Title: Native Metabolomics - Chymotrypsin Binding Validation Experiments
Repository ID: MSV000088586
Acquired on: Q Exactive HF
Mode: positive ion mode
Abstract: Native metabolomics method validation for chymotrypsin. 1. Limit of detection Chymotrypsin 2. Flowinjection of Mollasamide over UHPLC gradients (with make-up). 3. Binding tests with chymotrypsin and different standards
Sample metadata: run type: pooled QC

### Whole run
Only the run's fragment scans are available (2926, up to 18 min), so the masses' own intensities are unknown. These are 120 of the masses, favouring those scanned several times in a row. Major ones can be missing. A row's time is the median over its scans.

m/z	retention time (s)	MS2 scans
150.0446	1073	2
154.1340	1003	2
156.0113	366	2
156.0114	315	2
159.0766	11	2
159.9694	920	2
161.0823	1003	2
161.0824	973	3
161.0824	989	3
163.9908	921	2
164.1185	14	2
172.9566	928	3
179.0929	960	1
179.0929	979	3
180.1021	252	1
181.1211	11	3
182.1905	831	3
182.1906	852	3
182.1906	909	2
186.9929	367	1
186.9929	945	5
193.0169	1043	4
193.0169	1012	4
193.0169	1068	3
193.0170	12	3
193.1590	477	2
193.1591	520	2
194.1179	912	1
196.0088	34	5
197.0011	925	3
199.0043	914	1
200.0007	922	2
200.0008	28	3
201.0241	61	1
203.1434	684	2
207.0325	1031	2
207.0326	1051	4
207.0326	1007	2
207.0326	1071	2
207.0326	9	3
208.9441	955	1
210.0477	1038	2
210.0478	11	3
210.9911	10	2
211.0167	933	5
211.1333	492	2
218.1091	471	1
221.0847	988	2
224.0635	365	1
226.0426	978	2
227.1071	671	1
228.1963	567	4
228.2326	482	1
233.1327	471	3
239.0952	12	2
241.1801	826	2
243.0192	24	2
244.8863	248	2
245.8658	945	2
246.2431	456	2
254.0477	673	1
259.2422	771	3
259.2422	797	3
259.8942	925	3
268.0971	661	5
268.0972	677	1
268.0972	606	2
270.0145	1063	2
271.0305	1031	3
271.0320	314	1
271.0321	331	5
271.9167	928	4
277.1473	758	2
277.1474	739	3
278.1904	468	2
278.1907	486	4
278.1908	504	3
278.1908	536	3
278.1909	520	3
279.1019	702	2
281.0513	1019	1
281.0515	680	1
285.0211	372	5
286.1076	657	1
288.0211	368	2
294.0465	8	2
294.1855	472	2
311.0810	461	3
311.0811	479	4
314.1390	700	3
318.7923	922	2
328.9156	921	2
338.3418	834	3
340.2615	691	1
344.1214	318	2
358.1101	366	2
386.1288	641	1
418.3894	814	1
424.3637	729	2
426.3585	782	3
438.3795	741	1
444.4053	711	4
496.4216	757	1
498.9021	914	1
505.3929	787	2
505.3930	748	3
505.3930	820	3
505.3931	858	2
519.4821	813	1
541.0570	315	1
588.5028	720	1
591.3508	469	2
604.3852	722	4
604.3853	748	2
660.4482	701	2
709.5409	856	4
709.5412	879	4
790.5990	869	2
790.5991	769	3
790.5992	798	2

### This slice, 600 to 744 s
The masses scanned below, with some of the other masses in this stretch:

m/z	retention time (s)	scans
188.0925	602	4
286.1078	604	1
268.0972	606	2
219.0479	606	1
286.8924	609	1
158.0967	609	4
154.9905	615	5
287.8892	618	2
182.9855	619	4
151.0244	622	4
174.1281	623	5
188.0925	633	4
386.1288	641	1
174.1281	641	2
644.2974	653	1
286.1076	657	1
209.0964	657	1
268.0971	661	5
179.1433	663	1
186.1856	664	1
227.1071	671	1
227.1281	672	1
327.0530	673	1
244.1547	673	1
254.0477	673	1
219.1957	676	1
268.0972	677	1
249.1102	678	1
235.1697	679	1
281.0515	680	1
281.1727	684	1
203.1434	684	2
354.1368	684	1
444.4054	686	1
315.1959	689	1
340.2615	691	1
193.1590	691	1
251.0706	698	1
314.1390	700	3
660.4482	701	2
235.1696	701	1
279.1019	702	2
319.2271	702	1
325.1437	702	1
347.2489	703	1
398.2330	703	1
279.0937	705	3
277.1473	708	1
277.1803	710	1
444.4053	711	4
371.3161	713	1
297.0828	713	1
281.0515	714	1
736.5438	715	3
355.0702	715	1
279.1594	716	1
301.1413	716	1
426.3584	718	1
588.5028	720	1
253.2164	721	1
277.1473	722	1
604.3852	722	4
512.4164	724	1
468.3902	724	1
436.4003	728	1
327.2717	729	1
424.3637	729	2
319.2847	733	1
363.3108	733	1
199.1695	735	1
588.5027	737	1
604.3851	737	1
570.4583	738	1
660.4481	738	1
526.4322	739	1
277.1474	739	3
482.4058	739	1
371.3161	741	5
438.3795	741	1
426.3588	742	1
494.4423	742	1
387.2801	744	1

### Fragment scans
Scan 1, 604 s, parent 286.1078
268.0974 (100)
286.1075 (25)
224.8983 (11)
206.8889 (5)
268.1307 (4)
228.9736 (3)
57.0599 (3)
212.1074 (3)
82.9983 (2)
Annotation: C16H16NO4+; most likely C16H15NO4 as [M+H]+. No structure assigned.
Ranked candidates for C16H15NO4 [M+H]+:
Coumarin 343, O=C(O)c1cc2cc3c4c(c2oc1=O)CCCN4CCC3: 50%
Cc1cc(C=Nc2ccc(O)c(C(=O)O)c2)cc(C)c1O: 3%
something else: 47%
Peaks:
286.1075: C16H16NO4+ precursor
268.0974: C16H14NO3+ (H2O lost)

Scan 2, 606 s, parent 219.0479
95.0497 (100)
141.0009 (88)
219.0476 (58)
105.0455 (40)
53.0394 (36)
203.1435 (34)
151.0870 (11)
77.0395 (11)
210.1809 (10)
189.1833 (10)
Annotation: Likely Diphenylsulfone, O=S(=O)(c1ccccc1)c1ccccc1 (C12H10O2S, [M+H]+). Class: Benzene and substituted derivatives.
Ranked candidates for C12H10O2S [M+H]+:
Diphenylsulfone, O=S(=O)(c1ccccc1)c1ccccc1: 88%
something else: 12%
Peaks:
219.0476: C12H11O2S+ precursor
141.0009: C6H5O2S+ (*S(=O)(=O)c1ccccc1)
95.0497: C6H7O+
77.0395: C6H5+ phenyl
53.0394: C4H5+

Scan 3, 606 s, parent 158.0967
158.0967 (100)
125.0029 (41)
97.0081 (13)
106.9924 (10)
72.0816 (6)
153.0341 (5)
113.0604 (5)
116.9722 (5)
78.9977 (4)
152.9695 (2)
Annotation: Unassigned.

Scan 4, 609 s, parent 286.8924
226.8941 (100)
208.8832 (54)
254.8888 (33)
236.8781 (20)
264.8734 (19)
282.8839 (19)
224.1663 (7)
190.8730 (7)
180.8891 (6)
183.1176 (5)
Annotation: Likely inorganic or metal-containing ion.

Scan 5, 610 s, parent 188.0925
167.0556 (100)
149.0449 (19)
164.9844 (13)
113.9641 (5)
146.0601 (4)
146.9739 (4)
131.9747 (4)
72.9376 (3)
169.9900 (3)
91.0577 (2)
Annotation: Likely siloxane background ion.

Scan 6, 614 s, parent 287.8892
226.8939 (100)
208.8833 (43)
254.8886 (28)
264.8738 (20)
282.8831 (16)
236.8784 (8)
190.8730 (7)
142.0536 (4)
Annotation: Likely inorganic or metal-containing ion.

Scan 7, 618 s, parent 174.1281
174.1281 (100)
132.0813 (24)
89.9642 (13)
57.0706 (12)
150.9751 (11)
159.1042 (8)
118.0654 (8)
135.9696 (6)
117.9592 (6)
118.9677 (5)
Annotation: Likely 2,2,4-Trimethyl-1,2-dihydroquinoline, CC1=CC(C)(C)Nc2ccccc21 (C12H15N, [M+H]+).
Ranked candidates for C12H15N [M+H]+:
2,2,4-Trimethyl-1,2-dihydroquinoline, CC1=CC(C)(C)Nc2ccccc21: 71%
3-tert-butyl-1H-indole, CC(C)(C)c1c[nH]c2ccccc12: 6%
2-tert-butyl-3H-indole, CC(C)(C)C1=Nc2ccccc2C1: 4%
something else: 19%
Peaks:
174.1281: C12H16N+ precursor
159.1042: C11H13N+•
132.0813: C9H10N+ (C3H6 lost)
118.0654: C8H8N+ (C4H8 lost)
57.0706: C4H9+

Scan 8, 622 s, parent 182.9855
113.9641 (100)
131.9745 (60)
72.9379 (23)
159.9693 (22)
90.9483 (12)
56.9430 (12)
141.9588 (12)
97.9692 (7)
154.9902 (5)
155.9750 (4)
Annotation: Likely inorganic or metal-containing ion.

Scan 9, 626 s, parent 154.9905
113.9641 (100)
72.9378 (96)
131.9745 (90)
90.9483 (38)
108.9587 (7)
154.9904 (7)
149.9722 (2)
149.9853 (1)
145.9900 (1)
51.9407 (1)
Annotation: Likely inorganic or metal-containing ion.

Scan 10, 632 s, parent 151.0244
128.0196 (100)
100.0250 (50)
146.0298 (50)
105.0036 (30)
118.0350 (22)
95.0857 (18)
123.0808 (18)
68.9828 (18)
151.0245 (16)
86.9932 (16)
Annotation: Unknown.

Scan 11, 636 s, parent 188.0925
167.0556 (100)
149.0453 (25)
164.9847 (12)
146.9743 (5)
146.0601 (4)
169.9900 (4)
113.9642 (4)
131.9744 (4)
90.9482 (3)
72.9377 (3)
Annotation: Likely siloxane background ion.

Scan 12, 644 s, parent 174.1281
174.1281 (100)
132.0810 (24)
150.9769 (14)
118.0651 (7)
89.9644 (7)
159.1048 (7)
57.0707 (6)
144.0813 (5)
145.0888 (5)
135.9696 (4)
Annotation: Likely 2,2,4-Trimethyl-1,2-dihydroquinoline, CC1=CC(C)(C)Nc2ccccc21 (C12H15N, [M+H]+).
Ranked candidates for C12H15N [M+H]+:
2,2,4-Trimethyl-1,2-dihydroquinoline, CC1=CC(C)(C)Nc2ccccc21: 70%
3-tert-butyl-1H-indole, CC(C)(C)c1c[nH]c2ccccc12: 6%
2-tert-butyl-3H-indole, CC(C)(C)C1=Nc2ccccc2C1: 4%
something else: 20%
Peaks:
174.1281: C12H16N+ precursor
159.1048: C11H13N+•
145.0888: C10H11N+•
144.0813: C10H10N+ (C2H6 lost)
132.0810: C9H10N+ (C3H6 lost)
118.0651: C8H8N+ (C4H8 lost)
57.0707: C4H9+

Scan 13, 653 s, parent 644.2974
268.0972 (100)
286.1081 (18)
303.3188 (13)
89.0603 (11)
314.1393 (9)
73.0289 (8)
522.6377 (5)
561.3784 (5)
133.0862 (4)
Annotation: Candidate ion formulas, none certain: C32H48NNaO9P+ 0.65. Top candidate: [M+Na]+ of C32H48NO9P. Assuming C32H48NNaO9P+: assigned product ions: 314.1393 C18H20NO4+, 286.1081 C16H16NO4+, 268.0972 C16H14NO3+, 73.0289 C3H5O2+.

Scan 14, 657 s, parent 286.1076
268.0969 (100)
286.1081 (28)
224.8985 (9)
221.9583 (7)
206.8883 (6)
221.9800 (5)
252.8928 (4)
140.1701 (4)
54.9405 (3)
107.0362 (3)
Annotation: C16H16NO4+; most likely C16H15NO4 as [M+H]+. No structure assigned.
Ranked candidates for C16H15NO4 [M+H]+:
Coumarin 343, O=C(O)c1cc2cc3c4c(c2oc1=O)CCCN4CCC3: 49%
something else: 51%
Peaks:
286.1081: C16H16NO4+ precursor
268.0969: C16H14NO3+ (H2O lost)

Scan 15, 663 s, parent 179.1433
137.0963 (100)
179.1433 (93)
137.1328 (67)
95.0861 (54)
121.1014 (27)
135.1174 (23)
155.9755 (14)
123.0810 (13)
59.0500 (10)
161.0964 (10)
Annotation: C12H19O+; most likely C12H18O as [M+H]+. No structure assigned.
Peaks:
179.1433: C12H19O+ precursor
137.1328: C10H17+ (C2H2O lost)
137.0963: C9H13O+ (C3H6 lost)
135.1174: C10H15+ (C2H4O lost)
123.0810: C8H11O+ (C4H8 lost)
121.1014: C9H13+ (C3H6O lost)
95.0861: C7H11+ (C5H8O lost)
59.0500: C3H7O+

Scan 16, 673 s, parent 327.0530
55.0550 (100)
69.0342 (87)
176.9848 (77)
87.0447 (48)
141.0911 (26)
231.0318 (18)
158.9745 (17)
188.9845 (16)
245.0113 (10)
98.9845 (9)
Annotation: Low-mass fragments fit 87.0447 C4H7O2+, 69.0342 C4H5O+, 55.0550 C4H7+.

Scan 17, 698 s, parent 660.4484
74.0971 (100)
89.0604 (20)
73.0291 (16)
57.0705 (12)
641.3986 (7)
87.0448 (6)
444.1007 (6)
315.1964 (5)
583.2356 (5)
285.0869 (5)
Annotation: Candidate ion formulas, none certain: C38H62NO8+ 0.57. Top candidate: [M+H]+ of C38H61NO8. Assuming C38H62NO8+: fragment formulas: 315.1964 C20H27O3+, 87.0448 C4H7O2+, 74.0971 C4H12N+, 73.0291 C3H5O2+, 57.0705 C4H9+.

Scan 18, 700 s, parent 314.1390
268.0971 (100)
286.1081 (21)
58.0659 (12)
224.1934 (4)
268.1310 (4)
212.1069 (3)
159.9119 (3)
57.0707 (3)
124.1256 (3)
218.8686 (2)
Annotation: Likely Coumarin 314, CCOC(=O)c1cc2cc3c4c(c2oc1=O)CCCN4CCC3 (C18H19NO4, [M+H]+). Class: Coumarins and derivatives.
Ranked candidates for C18H19NO4 [M+H]+:
Coumarin 314, CCOC(=O)c1cc2cc3c4c(c2oc1=O)CCCN4CCC3: 88%
something else: 12%
Peaks:
286.1081: C16H16NO4+ (C2H4 lost)
268.0971: C16H14NO3+ (C2H6O lost)
58.0659: C3H8N+

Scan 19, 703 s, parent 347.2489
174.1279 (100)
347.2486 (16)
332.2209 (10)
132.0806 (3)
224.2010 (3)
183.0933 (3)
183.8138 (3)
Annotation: Tentative composition C24H31N2+.
Peaks:
347.2486: C24H31N2+ precursor
174.1279: C12H16N+

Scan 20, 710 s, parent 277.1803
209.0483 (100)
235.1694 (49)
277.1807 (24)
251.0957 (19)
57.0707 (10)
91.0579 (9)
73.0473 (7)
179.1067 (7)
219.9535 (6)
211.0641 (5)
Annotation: Neutral losses: C2H2O to 235.1694. Low-mass fragments fit 57.0707 C4H9+.

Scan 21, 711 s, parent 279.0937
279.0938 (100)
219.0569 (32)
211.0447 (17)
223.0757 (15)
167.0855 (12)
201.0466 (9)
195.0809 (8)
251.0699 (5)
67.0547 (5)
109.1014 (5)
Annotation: Composition C18H16OP+; not identified further.

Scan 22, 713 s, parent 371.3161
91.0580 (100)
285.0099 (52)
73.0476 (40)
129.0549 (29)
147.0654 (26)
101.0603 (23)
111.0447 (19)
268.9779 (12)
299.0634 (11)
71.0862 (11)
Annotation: Composition C22H43O4+; not identified further. Much of the strong signal is not assigned to this ion.

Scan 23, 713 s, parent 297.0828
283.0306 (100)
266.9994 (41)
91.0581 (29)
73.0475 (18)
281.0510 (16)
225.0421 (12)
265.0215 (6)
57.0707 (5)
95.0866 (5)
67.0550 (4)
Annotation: Reads as iron adduct ion (FeC10H25O4S+).

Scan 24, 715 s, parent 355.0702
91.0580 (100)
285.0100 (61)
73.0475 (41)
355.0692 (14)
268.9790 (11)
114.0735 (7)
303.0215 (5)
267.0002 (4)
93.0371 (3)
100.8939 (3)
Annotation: Likely siloxane background ion.

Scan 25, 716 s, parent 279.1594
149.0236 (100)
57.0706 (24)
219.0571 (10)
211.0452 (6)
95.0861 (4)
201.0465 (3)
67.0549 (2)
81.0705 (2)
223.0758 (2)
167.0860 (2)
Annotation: [M+H]+ of C16H22O4; probably Dibutyl phthalate, CCCCOC(=O)c1ccccc1C(=O)OCCCC or a near isomer. Class: Benzene and substituted derivatives.
Peaks:
149.0236: C8H5O3+
57.0706: C4H9+

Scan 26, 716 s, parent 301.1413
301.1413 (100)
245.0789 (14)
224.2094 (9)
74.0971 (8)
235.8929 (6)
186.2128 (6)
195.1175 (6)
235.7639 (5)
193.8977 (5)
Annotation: Comes out with scan 25, and together they fit one molecule, C16H22O4, as [M+H]+ there and [M+Na]+ here. That would make the ion C16H22NaO4+.

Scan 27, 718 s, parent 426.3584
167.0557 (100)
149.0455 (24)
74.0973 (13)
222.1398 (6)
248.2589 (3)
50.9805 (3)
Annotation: Likely siloxane background ion.

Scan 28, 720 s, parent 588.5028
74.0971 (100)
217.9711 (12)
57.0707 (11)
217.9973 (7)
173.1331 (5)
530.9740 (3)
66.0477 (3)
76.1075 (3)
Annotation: Candidate ion formulas, none certain: C34H70NO4S+ 0.10. Low-mass fragments fit 173.1331 C13H17+, 74.0971 C4H12N+, 57.0707 C4H9+.

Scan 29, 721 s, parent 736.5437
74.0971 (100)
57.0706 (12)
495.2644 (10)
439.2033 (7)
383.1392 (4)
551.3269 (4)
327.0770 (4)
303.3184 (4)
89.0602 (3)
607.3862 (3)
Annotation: Low-mass fragments fit 74.0971 C4H12N+, 57.0706 C4H9+.

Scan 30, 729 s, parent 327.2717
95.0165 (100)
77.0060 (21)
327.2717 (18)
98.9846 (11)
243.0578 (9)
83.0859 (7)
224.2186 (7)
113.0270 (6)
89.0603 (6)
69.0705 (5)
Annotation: Low-mass fragments fit 89.0603 C4H9O2+, 83.0859 C6H11+, 69.0705 C5H9+.

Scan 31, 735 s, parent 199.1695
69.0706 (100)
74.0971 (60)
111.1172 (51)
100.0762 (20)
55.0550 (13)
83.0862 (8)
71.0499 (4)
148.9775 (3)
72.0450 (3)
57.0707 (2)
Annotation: C12H23O2+; most likely C12H22O2 as [M+H]+. No structure assigned.
Peaks:
111.1172: C8H15+ (C4H8O2 lost)
83.0862: C6H11+
69.0706: C5H9+
55.0550: C4H7+

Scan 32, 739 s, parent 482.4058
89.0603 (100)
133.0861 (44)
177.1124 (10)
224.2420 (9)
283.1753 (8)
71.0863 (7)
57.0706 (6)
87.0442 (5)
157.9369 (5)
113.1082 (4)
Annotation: C25H56NO7+; most likely C25H52O7 as [M+NH4]+. No structure assigned. Class: Organooxygen compounds.
Peaks:
283.1753: C12H27O7+
87.0442: C4H7O2+
71.0863: C5H11+
57.0706: C4H9+

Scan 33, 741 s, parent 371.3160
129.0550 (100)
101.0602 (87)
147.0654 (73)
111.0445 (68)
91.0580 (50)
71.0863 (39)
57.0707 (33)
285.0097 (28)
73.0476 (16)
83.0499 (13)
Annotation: Tentative: Di(2-ethylhexyl) adipate (C22H42O4, [M+H]+), CCCCC(CC)COC(=O)CCCCC(=O)OCC(CC)CCCC, or a close isomer. Compound class: Lipids and lipid-like molecules / Fatty Acyls.
Peaks:
147.0654: C6H11O4+
129.0550: C6H9O3+
111.0445: C6H7O2+
101.0602: C5H9O2+
83.0499: C5H7O+
71.0863: C5H11+
57.0707: C4H9+

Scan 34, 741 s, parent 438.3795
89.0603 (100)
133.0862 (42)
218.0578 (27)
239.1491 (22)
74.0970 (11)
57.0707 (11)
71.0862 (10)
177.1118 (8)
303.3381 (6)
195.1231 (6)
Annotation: C23H52NO6+; most likely C23H48O6 as [M+NH4]+. No structure assigned. Class: Organooxygen compounds.
Ranked candidates for C23H48O6 [M+NH4]+:
2-[2-[2-[2-(2-tridecoxyethoxy)ethoxy]ethoxy]ethoxy]ethanol, CCCCCCCCCCCCCOCCOCCOCCOCCOCCO: 19%
CCCCCCCCCCCC(C)OCCOCCOCCOCCOCCO (in silico): 13%
something else: 68%
Peaks:
239.1491: C10H23O6+
195.1231: C8H19O5+
71.0862: C5H11+
57.0707: C4H9+

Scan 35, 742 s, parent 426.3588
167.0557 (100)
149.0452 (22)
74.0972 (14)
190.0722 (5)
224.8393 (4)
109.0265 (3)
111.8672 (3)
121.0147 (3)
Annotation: Likely siloxane background ion.

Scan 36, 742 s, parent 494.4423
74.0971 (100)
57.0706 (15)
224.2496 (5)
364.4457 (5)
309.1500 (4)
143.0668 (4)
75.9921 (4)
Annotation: Low-mass fragments fit 74.0971 C4H12N+, 57.0706 C4H9+.

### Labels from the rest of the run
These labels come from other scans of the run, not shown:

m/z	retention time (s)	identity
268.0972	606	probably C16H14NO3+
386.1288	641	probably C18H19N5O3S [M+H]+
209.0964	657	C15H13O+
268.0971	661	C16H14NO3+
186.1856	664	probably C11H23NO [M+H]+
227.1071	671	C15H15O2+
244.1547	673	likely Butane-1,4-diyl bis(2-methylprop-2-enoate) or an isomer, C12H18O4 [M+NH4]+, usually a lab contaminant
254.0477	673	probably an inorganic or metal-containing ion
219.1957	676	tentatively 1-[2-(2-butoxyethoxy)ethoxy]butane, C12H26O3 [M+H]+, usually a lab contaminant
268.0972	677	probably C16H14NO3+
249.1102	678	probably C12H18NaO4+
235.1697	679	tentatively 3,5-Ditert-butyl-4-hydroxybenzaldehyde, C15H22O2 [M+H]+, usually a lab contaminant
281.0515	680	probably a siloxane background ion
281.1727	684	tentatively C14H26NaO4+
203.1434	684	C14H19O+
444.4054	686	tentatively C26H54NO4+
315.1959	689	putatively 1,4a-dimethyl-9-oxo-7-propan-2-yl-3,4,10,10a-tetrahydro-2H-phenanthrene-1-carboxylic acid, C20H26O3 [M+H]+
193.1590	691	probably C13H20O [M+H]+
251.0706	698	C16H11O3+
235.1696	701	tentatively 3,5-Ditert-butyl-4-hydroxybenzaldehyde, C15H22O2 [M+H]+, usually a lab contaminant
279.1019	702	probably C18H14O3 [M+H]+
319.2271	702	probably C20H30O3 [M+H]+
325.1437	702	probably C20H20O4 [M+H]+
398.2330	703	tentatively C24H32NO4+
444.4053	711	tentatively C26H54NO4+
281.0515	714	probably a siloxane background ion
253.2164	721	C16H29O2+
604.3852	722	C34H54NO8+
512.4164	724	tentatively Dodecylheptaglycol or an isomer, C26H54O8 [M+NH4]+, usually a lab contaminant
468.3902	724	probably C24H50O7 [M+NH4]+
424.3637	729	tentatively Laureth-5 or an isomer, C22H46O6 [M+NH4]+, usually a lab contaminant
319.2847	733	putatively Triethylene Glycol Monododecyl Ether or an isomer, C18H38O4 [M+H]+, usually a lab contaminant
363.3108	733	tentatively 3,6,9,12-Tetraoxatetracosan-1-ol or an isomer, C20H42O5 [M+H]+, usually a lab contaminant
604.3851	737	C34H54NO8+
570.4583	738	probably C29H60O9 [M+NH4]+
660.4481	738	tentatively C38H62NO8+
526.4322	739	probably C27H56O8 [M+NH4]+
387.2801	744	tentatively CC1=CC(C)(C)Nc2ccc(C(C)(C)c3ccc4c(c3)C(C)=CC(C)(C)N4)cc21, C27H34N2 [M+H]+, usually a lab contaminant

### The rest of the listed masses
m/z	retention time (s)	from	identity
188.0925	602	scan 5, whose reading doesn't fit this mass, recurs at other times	unlabelled (perhaps background, or a peak's tail)
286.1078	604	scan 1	probably C16H15NO4 [M+H]+
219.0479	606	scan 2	likely Diphenylsulfone, C12H10O2S [M+H]+, usually a lab contaminant
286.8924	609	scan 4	probably an inorganic or metal-containing ion
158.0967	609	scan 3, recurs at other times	unlabelled (perhaps background, or a peak's tail)
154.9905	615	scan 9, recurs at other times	probably an inorganic or metal-containing ion (perhaps background, or a peak's tail)
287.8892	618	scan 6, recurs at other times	probably an inorganic or metal-containing ion (perhaps background, or a peak's tail)
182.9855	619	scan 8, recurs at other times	probably an inorganic or metal-containing ion (perhaps background, or a peak's tail)
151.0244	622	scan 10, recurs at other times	unlabelled (perhaps background, or a peak's tail)
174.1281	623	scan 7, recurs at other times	likely 2,2,4-Trimethyl-1,2-dihydroquinoline, C12H15N [M+H]+, usually a lab contaminant (perhaps background, or a peak's tail)
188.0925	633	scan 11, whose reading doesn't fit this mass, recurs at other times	unlabelled (perhaps background, or a peak's tail)
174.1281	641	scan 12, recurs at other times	likely 2,2,4-Trimethyl-1,2-dihydroquinoline, C12H15N [M+H]+, usually a lab contaminant (perhaps background, or a peak's tail)
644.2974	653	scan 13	unlabelled
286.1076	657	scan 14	probably C16H15NO4 [M+H]+
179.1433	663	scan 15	probably C12H18O [M+H]+
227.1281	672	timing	probably [M+H]+ of the molecule that gives 244.1547 (likely Butane-1,4-diyl bis(2-methylprop-2-enoate) or an isomer), usually a lab contaminant
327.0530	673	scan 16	unlabelled
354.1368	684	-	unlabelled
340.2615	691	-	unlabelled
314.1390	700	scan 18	likely Coumarin 314, C18H19NO4 [M+H]+, usually a lab contaminant
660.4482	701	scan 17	unlabelled
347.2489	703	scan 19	tentatively C24H31N2+
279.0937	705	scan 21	probably C18H16OP+
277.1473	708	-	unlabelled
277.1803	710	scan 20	unlabelled
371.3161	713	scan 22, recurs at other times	probably C22H43O4+ (the spectrum may be mixed) (perhaps background, or a peak's tail)
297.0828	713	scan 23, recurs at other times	probably an iron adduct ion (perhaps background, or a peak's tail)
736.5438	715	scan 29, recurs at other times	unlabelled (perhaps background, or a peak's tail)
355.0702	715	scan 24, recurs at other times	probably a siloxane background ion (perhaps background, or a peak's tail)
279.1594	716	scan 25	likely Dibutyl phthalate or an isomer, C16H22O4 [M+H]+, usually a lab contaminant
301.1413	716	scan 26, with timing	probably [M+Na]+ of the molecule that gives 279.1594 (likely Dibutyl phthalate or an isomer), usually a lab contaminant
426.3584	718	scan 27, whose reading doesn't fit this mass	unlabelled
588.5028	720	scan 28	unlabelled
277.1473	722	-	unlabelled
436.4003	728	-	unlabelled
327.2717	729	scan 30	unlabelled
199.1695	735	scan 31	probably C12H22O2 [M+H]+
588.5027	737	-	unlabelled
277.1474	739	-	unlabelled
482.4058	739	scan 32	probably C25H52O7 [M+NH4]+
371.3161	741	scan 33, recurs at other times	tentatively Di(2-ethylhexyl) adipate or an isomer, C22H42O4 [M+H]+, usually a lab contaminant (perhaps background, or a peak's tail)
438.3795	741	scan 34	probably C23H48O6 [M+NH4]+
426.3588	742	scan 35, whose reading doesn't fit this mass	unlabelled
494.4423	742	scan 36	unlabelled

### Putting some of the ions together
- At 673 s, 2 masses probably come from one molecule, likely Butane-1,4-diyl bis(2-methylprop-2-enoate) or an isomer (C12H18O4), usually a lab contaminant: 244.1547 [M+NH4]+ and 227.1281 [M+H]+.
- At 716 s, 2 masses probably come from one molecule, likely Dibutyl phthalate or an isomer (C16H22O4), usually a lab contaminant: 279.1594 [M+H]+ and 301.1413 [M+Na]+.